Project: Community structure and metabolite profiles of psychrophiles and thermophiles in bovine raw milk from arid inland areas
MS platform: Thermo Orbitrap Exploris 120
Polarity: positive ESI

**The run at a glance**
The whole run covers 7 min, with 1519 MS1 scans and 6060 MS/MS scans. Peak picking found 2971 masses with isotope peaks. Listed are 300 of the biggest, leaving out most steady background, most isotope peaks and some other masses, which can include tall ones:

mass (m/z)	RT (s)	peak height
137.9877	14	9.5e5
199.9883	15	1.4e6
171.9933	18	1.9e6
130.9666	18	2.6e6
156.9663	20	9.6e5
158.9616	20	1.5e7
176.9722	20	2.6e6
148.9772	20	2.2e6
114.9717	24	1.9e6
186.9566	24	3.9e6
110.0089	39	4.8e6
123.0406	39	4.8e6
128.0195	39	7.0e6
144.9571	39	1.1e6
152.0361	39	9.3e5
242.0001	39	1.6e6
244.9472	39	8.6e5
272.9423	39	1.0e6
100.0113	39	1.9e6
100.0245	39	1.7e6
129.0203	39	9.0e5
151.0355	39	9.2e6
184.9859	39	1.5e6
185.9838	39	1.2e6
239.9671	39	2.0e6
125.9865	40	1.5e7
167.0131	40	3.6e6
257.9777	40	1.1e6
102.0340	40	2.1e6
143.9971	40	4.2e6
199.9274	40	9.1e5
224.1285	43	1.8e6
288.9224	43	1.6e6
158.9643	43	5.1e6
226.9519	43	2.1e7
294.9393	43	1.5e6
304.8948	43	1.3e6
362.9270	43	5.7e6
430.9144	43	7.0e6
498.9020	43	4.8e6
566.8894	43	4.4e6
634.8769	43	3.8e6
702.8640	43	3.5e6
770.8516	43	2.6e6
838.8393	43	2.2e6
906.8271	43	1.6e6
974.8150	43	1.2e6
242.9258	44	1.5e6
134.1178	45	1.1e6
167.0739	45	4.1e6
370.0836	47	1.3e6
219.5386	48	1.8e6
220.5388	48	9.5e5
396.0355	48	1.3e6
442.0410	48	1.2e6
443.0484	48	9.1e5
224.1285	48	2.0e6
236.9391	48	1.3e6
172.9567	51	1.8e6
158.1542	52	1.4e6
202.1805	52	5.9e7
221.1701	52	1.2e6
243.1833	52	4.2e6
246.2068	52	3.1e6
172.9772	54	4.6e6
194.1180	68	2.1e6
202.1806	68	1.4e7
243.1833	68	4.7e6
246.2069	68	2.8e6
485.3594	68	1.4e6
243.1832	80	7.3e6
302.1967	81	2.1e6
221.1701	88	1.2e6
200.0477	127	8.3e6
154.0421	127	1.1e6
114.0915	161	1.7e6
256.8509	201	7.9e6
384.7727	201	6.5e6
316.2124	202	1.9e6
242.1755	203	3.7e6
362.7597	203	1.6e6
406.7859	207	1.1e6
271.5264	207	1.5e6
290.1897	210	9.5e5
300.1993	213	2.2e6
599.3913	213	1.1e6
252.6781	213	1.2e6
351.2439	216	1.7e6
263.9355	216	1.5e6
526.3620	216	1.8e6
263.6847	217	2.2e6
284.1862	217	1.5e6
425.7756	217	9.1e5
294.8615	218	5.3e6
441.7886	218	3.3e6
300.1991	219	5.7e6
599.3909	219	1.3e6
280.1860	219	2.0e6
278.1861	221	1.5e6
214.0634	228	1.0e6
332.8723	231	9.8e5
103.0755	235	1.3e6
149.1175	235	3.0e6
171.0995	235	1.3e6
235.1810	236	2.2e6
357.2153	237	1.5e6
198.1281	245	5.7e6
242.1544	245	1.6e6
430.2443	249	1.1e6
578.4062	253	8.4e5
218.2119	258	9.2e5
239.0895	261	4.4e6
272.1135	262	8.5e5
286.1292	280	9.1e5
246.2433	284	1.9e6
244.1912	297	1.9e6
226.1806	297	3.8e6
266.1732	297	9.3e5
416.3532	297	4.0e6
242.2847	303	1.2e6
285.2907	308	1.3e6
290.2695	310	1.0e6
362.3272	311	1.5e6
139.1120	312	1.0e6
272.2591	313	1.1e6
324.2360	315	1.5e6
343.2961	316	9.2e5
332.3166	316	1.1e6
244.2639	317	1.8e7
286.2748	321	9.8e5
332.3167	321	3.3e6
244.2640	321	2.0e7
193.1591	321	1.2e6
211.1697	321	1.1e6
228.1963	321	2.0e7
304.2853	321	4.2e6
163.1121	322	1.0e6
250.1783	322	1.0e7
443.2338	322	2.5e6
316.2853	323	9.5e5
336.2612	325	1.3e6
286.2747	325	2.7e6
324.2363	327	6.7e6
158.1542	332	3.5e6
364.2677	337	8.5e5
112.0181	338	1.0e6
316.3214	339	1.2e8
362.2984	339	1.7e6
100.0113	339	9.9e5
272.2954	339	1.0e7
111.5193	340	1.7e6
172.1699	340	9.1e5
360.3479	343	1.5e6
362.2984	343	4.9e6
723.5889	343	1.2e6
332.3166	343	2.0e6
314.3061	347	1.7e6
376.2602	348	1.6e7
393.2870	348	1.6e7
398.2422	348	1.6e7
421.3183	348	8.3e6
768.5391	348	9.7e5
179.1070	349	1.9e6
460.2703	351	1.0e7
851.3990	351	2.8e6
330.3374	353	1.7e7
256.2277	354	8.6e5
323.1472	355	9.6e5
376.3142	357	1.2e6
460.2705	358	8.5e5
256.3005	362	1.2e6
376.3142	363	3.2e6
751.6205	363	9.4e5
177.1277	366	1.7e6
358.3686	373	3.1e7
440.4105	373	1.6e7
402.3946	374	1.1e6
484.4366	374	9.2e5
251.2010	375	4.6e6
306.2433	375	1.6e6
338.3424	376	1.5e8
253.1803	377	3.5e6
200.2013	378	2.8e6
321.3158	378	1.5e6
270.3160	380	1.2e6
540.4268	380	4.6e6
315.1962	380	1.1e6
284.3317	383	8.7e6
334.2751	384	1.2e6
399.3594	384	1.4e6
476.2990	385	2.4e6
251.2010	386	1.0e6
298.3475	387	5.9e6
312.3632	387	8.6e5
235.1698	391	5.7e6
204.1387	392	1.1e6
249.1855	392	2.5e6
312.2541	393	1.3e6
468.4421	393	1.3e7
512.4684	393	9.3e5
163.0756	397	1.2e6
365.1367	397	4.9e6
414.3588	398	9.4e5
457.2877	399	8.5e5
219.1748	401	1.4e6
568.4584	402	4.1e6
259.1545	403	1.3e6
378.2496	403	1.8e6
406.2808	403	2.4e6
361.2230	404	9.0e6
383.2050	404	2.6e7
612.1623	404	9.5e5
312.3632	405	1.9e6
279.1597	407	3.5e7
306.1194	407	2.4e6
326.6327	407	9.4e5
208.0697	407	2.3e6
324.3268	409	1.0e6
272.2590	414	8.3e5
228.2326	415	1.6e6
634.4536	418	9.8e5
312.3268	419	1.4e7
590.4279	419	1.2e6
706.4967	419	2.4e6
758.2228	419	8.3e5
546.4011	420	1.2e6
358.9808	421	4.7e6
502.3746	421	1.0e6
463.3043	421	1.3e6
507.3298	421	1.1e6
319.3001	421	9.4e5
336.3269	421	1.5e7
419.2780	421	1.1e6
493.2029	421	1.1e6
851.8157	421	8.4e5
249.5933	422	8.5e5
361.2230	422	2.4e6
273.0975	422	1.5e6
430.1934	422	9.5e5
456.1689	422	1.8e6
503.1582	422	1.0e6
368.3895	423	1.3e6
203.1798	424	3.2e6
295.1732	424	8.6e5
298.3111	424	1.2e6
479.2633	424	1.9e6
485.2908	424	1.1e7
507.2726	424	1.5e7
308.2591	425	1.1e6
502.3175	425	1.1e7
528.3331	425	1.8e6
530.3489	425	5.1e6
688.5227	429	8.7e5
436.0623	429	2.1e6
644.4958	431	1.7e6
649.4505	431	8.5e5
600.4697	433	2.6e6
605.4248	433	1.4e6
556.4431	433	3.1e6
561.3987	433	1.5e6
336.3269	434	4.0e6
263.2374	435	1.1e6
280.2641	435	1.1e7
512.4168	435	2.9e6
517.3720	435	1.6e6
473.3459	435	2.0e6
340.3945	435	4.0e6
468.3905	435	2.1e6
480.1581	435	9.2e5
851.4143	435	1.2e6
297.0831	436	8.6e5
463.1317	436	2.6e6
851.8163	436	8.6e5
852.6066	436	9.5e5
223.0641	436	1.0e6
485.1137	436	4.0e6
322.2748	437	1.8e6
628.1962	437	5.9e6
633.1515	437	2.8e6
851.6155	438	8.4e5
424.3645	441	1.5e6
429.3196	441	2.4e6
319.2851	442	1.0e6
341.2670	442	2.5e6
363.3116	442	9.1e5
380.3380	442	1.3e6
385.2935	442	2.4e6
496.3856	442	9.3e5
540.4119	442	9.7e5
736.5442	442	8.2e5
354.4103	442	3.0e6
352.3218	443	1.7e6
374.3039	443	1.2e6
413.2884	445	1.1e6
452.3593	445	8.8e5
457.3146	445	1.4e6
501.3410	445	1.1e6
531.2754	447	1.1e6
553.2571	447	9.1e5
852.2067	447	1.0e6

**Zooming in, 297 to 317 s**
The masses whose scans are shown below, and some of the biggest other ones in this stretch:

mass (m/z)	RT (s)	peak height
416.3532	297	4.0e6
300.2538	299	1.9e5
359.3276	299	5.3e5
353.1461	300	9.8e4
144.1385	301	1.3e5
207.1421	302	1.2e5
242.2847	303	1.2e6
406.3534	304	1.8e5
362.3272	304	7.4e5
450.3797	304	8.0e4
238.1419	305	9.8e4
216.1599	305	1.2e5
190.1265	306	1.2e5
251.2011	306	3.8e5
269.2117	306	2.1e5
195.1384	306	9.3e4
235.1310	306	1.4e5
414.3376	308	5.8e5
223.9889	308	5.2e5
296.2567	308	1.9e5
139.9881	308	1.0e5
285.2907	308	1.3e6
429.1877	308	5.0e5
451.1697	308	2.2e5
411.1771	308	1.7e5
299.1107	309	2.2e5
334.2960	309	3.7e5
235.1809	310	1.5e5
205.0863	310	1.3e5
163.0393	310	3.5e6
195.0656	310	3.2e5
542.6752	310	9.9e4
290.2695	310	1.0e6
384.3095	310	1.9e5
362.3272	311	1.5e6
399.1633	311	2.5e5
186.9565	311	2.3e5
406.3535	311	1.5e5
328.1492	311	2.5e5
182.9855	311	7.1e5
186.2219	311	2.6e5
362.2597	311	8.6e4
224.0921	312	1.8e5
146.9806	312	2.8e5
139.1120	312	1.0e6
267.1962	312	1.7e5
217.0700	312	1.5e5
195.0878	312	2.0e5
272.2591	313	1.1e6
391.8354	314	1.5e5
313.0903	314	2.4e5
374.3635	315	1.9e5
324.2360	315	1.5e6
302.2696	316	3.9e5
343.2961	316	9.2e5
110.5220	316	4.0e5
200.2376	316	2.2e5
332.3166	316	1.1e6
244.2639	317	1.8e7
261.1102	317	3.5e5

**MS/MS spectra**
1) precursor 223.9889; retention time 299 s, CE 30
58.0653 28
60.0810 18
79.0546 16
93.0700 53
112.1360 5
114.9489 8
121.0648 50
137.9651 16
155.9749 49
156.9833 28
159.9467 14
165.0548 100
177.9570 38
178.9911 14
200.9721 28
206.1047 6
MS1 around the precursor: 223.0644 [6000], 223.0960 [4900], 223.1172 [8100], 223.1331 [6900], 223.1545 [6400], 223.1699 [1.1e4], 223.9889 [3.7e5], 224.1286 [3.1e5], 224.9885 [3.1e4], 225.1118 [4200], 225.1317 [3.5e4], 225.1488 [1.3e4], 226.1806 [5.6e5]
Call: No annotation.

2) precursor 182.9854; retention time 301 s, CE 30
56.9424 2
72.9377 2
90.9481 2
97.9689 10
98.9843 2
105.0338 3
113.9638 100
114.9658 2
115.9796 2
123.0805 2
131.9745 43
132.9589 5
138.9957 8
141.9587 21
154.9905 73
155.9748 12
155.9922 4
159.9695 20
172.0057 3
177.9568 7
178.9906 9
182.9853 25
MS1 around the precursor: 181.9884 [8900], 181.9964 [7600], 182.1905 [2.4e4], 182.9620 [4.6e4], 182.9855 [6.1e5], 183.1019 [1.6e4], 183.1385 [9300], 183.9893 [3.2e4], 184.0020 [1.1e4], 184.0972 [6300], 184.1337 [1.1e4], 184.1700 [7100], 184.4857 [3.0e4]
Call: Reads as inorganic or metal-containing ion.

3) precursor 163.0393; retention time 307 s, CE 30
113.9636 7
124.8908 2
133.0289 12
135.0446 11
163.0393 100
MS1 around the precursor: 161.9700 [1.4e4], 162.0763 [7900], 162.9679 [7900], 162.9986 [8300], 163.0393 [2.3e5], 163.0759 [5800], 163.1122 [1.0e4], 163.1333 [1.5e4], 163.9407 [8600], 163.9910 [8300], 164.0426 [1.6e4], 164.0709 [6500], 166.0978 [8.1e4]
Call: C9H7O3+; most likely C9H6O3 as [M+H]+. No structure assigned.
Structure candidates, most likely first: 4-Methylphthalic anhydride, Cc1ccc2c(c1)C(=O)OC2=O as [M+H]+ (22%); 3-hydroxy-4-methoxy-3H-2-benzofuran-1-one, COc1cccc2c1C(O)OC2=O as [M+H-H2O]+ (8%); not listed (70%)
Peak assignments: 133.0289 = C8H5O2+ (CH2O lost); 135.0446 = C8H7O2+ (CO lost); 163.0393 = C9H7O3+ (precursor)

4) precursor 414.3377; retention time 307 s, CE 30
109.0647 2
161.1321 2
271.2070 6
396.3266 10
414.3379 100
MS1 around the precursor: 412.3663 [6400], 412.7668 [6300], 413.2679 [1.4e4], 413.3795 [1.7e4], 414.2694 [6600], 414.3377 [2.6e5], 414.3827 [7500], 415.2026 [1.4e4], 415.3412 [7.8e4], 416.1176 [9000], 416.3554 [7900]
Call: C27H44NO2+; most likely C27H43NO2 as [M+H]+. No structure assigned.
Peak assignments: 109.0647 = C7H9O+; 161.1321 = C12H17+; 271.2070 = C19H27O+ (C8H17NO lost); 396.3266 = C27H42NO+ (H2O lost); 414.3379 = C27H44NO2+ (precursor)

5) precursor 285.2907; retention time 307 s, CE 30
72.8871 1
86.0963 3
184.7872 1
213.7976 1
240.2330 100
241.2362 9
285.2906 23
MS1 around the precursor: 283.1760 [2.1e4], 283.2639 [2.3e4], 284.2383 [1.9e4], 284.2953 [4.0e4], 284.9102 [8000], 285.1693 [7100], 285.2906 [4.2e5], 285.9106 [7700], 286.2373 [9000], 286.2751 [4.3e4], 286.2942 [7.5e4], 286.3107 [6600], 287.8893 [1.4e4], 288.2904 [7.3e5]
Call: Likely N-[3-(Dimethylamino)propyl]dodecanamide, CCCCCCCCCCCC(=O)NCCCN(C)C or a close isomer (C17H36N2O, [M+H]+).
Peak assignments: 240.2330 = C15H30NO+ (C2H7N lost); 285.2906 = C17H37N2O+ (precursor)

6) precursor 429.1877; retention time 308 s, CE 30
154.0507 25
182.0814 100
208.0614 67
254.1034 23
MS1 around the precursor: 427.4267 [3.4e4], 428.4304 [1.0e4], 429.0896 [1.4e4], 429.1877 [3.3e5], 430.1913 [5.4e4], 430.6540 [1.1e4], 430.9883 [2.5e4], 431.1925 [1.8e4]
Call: Best ion formula, uncertain: C19H29N2O9+. Another ion of the same compound would help confirm this.
Peak assignments: 154.0507 = C7H8NO3+; 182.0814 = C9H12NO3+; 208.0614 = C10H10NO4+; 254.1034 = C12H16NO5+ (C7H13NO4 lost)

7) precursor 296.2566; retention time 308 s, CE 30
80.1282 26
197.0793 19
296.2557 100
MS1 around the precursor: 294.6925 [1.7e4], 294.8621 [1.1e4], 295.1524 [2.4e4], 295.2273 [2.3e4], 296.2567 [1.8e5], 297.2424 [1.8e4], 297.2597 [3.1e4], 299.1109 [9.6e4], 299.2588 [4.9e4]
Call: Composition C16H35NNaO2+; not identified further. Another ion of the same compound would help confirm this.

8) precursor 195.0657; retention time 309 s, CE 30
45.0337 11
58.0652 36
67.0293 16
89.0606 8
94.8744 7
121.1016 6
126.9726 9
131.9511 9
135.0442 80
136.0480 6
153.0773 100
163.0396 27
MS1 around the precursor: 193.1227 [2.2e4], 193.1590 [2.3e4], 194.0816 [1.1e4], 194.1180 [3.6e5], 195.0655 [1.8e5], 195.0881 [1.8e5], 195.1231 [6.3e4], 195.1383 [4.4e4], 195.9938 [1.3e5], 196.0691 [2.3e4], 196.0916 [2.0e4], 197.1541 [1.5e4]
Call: C10H11O4+; most likely C10H10O4 as [M+H]+. No structure assigned. The spectrum may be mixed.

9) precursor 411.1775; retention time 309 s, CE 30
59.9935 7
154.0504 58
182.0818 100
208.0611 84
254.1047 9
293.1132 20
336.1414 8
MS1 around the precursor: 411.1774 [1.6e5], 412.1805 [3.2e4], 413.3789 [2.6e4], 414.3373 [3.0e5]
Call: C19H27N2O8+; most likely C19H26N2O8 as [M+H]+. No structure assigned.
Peak assignments: 154.0504 = C7H8NO3+; 182.0818 = C9H12NO3+; 208.0611 = C10H10NO4+; 293.1132 = C14H17N2O5+ (C5H10O3 lost)

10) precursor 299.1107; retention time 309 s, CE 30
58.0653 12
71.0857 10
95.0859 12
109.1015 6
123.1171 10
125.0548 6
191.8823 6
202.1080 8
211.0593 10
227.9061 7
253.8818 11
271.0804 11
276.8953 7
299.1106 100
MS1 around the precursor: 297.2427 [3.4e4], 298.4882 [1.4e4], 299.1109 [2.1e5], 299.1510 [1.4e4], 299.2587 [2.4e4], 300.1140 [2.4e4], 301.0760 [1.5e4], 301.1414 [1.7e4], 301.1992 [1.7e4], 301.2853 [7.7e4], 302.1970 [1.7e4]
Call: Best ion formula, uncertain: C12H20NaO7+.

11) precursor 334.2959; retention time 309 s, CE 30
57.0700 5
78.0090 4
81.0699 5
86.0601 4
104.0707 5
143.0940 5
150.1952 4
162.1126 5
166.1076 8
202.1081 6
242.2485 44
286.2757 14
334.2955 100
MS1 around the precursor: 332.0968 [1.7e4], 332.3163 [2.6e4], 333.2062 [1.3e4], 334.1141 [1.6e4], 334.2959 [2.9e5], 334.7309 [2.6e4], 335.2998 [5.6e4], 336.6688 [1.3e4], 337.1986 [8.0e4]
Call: C18H40NO4+; most likely C18H39NO4 as [M+H]+. No structure assigned.
Structure candidates for C18H39NO4 [M+H]+, most likely first: CCCCCCCCCCCC[N+]([O-])(CCO)CCOCCO (in silico) (12%); 3-[2,3-dihydroxypropyl(dodecyl)amino]propane-1,2-diol, CCCCCCCCCCCCN(CC(O)CO)CC(O)CO (11%); not listed (77%)
Peak assignments: 57.0700 = C4H9+; 81.0699 = C6H9+; 86.0601 = C4H8NO+; 104.0707 = C4H10NO2+; 162.1126 = C7H16NO3+ (C11H24O lost); 166.1076 = C6H16NO4+ (C12H24 lost); 242.2485 = C15H32NO+ (C3H8O3 lost); 334.2955 = C18H40NO4+ (precursor)

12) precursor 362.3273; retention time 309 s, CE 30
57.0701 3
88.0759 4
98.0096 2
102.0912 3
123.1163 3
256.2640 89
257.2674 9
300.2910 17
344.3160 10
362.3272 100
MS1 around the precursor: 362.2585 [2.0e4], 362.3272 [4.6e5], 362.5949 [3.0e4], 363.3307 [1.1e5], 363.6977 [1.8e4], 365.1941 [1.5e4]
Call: C20H44NO4+; most likely C20H43NO4 as [M+H]+. No structure assigned.
Structure candidates for C20H43NO4 [M+H]+, most likely first: CCCCCCCCCCCCN(CCO)CCOCCOCCO (in silico) (15%); CCCCCCCCCCCCN(CCOCCO)CCOCCO (6%); not listed (79%)
Peak assignments: 88.0759 = C4H10NO+; 256.2640 = C16H34NO+ (C4H10O3 lost); 300.2910 = C18H38NO2+ (C2H6O2 lost); 344.3160 = C20H42NO3+ (H2O lost); 362.3272 = C20H44NO4+ (precursor)

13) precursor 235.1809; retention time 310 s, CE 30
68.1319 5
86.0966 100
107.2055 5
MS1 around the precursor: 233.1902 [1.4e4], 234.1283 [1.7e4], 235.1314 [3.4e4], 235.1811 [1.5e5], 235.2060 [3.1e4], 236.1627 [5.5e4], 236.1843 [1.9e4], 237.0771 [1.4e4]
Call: C14H23N2O+; most likely C14H22N2O as [M+H]+. No structure assigned. A better scan would help confirm this.
Peak assignments: 86.0966 = C5H12N+ (C9H11NO lost)

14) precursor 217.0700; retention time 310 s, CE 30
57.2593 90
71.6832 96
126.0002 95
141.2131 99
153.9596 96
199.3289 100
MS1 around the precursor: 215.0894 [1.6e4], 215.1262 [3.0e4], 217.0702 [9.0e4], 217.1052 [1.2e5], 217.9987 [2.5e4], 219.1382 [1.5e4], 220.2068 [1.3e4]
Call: Composition C8H10N4NaO2+; not identified further. Another ion of the same compound would help confirm this. The spectrum may be mixed.

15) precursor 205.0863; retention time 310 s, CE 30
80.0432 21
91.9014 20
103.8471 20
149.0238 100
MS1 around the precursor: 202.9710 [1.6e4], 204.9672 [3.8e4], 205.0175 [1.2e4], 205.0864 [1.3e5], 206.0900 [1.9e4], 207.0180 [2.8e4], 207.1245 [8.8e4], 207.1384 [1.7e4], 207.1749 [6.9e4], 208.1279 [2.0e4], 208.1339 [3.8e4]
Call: Composition C12H13O3+; not identified further.
Structure candidates for C12H14O4 [M+H-H2O]+, most likely first: Monobutyl phthalate, CCCCOC(=O)c1ccccc1C(=O)O (14%); not listed (86%)
Peak assignments: 149.0238 = C8H5O3+ (C4H8 lost)

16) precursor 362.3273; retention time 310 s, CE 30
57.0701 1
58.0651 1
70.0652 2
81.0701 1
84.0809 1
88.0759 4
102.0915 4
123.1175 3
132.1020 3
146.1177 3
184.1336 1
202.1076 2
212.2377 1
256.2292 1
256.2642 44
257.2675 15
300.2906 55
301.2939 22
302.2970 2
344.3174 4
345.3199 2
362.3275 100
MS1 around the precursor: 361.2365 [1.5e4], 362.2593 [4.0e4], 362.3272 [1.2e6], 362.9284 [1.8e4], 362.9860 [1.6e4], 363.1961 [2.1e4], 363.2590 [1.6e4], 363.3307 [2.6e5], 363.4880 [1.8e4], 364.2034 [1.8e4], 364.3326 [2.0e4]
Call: C20H44NO4+; most likely C20H43NO4 as [M+H]+. No structure assigned. Likely class: Organonitrogen compounds.
Structure candidates for C20H43NO4 [M+H]+, most likely first: CCCCCCCCCCCCN(CCOCCO)CCOCCO (36%); not listed (64%)
Peak assignments: 88.0759 = C4H10NO+; 102.0915 = C5H12NO+; 123.1175 = C9H15+; 132.1020 = C6H14NO2+; 146.1177 = C7H16NO2+; 256.2642 = C16H34NO+ (C4H10O3 lost); 300.2906 = C18H38NO2+ (C2H6O2 lost); 344.3174 = C20H42NO3+ (H2O lost); 362.3275 = C20H44NO4+ (precursor)

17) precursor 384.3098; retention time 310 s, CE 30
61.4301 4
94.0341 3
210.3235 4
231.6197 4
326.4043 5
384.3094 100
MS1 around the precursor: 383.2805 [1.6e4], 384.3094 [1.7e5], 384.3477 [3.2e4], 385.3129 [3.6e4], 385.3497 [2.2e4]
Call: Elutes with scan 12, and the two masses fit one molecule, C20H43NO4, as [M+H]+ there and [M+Na]+ here. The ion is then C20H43NNaO4+.

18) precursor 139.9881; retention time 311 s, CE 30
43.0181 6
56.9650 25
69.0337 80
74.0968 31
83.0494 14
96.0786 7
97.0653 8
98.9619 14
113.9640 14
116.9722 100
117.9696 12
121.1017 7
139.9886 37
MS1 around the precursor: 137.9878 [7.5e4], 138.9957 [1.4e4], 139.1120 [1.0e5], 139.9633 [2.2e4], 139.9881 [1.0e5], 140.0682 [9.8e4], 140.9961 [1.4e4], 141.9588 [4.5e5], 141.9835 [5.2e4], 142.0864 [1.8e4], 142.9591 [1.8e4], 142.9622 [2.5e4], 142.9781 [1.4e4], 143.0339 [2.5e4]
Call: Reads as inorganic or metal-containing ion. A better scan would help confirm this. The spectrum may be mixed.

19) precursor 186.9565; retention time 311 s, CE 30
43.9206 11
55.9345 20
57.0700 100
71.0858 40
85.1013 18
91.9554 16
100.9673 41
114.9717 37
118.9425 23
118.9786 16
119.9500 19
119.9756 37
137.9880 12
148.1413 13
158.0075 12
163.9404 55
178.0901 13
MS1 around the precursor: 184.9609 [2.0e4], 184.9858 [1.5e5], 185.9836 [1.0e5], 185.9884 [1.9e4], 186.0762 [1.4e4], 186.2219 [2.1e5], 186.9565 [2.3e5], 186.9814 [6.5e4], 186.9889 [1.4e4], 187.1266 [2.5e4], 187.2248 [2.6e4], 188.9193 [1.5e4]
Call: Reads as inorganic or metal-containing ion. The spectrum may be mixed.

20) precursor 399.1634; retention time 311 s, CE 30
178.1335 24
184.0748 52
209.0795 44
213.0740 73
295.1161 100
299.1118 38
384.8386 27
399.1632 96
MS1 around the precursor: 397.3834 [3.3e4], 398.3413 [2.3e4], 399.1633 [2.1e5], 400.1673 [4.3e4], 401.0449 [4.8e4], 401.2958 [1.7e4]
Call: Not annotated.

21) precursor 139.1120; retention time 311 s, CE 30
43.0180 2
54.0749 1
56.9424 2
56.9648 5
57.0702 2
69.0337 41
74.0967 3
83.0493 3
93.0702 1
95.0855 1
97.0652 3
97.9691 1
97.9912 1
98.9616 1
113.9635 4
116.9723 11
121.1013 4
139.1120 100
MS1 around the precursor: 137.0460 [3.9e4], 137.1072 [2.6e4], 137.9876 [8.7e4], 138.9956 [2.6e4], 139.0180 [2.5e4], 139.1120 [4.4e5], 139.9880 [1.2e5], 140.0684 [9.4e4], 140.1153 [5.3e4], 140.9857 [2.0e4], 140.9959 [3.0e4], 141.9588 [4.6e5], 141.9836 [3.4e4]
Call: [M+H]+ of C9H14O, probably Isophorone, CC1=CC(=O)CC(C)(C)C1. Likely class: Organooxygen compounds.
Structure candidates for C9H14O [M+H]+, most likely first: Isophorone, CC1=CC(=O)CC(C)(C)C1 (72%); 3,4,5-trimethylcyclohex-2-en-1-one, CC1=CC(=O)CC(C)C1C (6%); 4-ethyl-3,4-dimethylcyclopent-2-en-1-one, CCC1(C)CC(=O)C=C1C (6%); 3,6-dimethylcyclohept-2-en-1-one, CC1=CC(=O)CC(C)CC1 (4%); not listed (12%)
Peak assignments: 43.0180 = C2H3O+ (C7H12 lost); 57.0702 = C4H9+ (C5H6O lost); 69.0337 = C4H5O+ (C5H10 lost); 83.0493 = C5H7O+ (C4H8 lost); 97.0652 = C6H9O+ (C3H6 lost); 121.1013 = C9H13+ (H2O lost); 139.1120 = C9H15O+ (precursor)

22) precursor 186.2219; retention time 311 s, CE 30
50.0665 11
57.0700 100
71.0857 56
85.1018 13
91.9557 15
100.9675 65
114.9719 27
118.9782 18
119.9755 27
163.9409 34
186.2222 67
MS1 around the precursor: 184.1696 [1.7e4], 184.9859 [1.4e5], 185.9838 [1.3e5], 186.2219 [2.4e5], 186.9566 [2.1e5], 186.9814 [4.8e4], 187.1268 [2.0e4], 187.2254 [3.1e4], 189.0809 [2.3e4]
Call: Composition C12H28N+; not identified further. The spectrum may be mixed.

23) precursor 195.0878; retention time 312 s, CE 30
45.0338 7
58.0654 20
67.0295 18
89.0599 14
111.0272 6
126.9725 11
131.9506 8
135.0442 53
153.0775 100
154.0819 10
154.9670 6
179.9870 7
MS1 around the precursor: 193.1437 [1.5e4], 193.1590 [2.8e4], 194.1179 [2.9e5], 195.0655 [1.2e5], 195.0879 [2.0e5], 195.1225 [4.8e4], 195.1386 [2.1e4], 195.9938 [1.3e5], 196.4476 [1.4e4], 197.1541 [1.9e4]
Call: Composition C8H11N4O2+; not identified further.
Peak assignments: 45.0338 = C2H5O+ (C6H6N4O lost); 58.0654 = C3H8N+ (C5H3N3O2 lost); 67.0295 = C3H3N2+ (C5H8N2O2 lost); 153.0775 = C6H9N4O+ (C2H2O lost)

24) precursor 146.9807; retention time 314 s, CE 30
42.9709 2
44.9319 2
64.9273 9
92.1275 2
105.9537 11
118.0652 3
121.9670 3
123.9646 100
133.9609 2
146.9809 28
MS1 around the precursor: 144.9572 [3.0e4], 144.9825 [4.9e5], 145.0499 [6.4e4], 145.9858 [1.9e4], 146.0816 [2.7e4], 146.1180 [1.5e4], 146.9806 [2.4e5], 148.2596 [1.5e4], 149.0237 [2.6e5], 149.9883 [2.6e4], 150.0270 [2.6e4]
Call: Reads as magnesium adduct ion (MgC2H4N2O2Cl+).

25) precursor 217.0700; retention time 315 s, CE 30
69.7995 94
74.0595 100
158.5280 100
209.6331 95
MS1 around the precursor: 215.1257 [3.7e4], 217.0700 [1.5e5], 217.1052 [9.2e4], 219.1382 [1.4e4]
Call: Composition C8H10N4NaO2+; not identified further. Another ion of the same compound would help confirm this.

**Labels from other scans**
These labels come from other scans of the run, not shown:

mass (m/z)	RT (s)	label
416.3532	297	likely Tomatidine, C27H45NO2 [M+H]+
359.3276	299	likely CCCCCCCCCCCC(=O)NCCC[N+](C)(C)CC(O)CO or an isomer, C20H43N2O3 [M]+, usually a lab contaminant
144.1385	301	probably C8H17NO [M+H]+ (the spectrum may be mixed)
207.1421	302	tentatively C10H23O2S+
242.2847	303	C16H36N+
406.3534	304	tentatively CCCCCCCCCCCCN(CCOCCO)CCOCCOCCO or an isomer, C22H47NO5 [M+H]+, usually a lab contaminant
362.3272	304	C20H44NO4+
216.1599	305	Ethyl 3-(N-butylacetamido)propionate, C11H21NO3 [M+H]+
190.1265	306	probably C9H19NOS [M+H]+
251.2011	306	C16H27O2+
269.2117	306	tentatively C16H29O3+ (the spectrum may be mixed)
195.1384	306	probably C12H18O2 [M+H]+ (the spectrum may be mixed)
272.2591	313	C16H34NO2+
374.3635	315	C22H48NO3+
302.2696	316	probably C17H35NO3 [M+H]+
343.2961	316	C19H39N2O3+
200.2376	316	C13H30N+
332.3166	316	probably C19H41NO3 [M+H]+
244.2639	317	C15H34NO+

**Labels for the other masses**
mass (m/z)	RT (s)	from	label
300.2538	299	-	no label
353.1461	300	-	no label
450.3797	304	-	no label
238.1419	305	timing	probably [M+Na]+ of the molecule that gives 216.1599 (Ethyl 3-(N-butylacetamido)propionate)
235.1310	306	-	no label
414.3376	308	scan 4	probably C27H43NO2 [M+H]+
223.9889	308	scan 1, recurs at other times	no label (perhaps background, or a peak's tail)
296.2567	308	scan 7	probably C16H35NNaO2+
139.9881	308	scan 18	probably an inorganic or metal-containing ion
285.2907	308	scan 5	likely N-[3-(Dimethylamino)propyl]dodecanamide or an isomer, C17H36N2O [M+H]+, usually a lab contaminant
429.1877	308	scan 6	tentatively C19H29N2O9+
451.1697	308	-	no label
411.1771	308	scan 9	probably C19H26N2O8 [M+H]+
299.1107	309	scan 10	tentatively C12H20NaO7+
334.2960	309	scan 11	probably C18H39NO4 [M+H]+
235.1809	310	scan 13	probably C14H22N2O [M+H]+
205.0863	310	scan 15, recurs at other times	C12H13O3+ (perhaps background, or a peak's tail)
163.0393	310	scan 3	probably C9H6O3 [M+H]+
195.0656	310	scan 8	probably C10H10O4 [M+H]+ (the spectrum may be mixed)
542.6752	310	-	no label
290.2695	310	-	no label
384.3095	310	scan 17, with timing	probably [M+Na]+ of the molecule that gives 362.3272 (C20H43NO4)
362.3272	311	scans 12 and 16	probably C20H43NO4 [M+H]+
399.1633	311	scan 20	no label
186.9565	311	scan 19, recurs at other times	probably an inorganic or metal-containing ion (perhaps background, or a peak's tail)
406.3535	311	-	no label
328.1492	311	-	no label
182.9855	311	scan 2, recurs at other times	probably an inorganic or metal-containing ion (perhaps background, or a peak's tail)
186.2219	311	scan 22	probably C12H28N+ (the spectrum may be mixed)
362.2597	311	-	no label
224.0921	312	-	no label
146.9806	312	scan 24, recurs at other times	probably a magnesium adduct ion (perhaps background, or a peak's tail)
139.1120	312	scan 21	likely Isophorone, C9H14O [M+H]+
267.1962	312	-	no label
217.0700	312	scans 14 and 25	probably C8H10N4NaO2+ (the spectrum may be mixed)
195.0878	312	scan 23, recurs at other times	C8H11N4O2+ (perhaps background, or a peak's tail)
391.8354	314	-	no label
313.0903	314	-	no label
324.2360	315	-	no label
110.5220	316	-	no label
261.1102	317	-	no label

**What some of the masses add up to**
- At 305 s, 2 masses probably come from one molecule, Ethyl 3-(N-butylacetamido)propionate (C11H21NO3): 216.1599 [M+H]+ and 238.1419 [M+Na]+.
- At 311 s, 2 masses probably come from one molecule, C20H43NO4: 362.3272 [M+H]+ and 384.3095 [M+Na]+.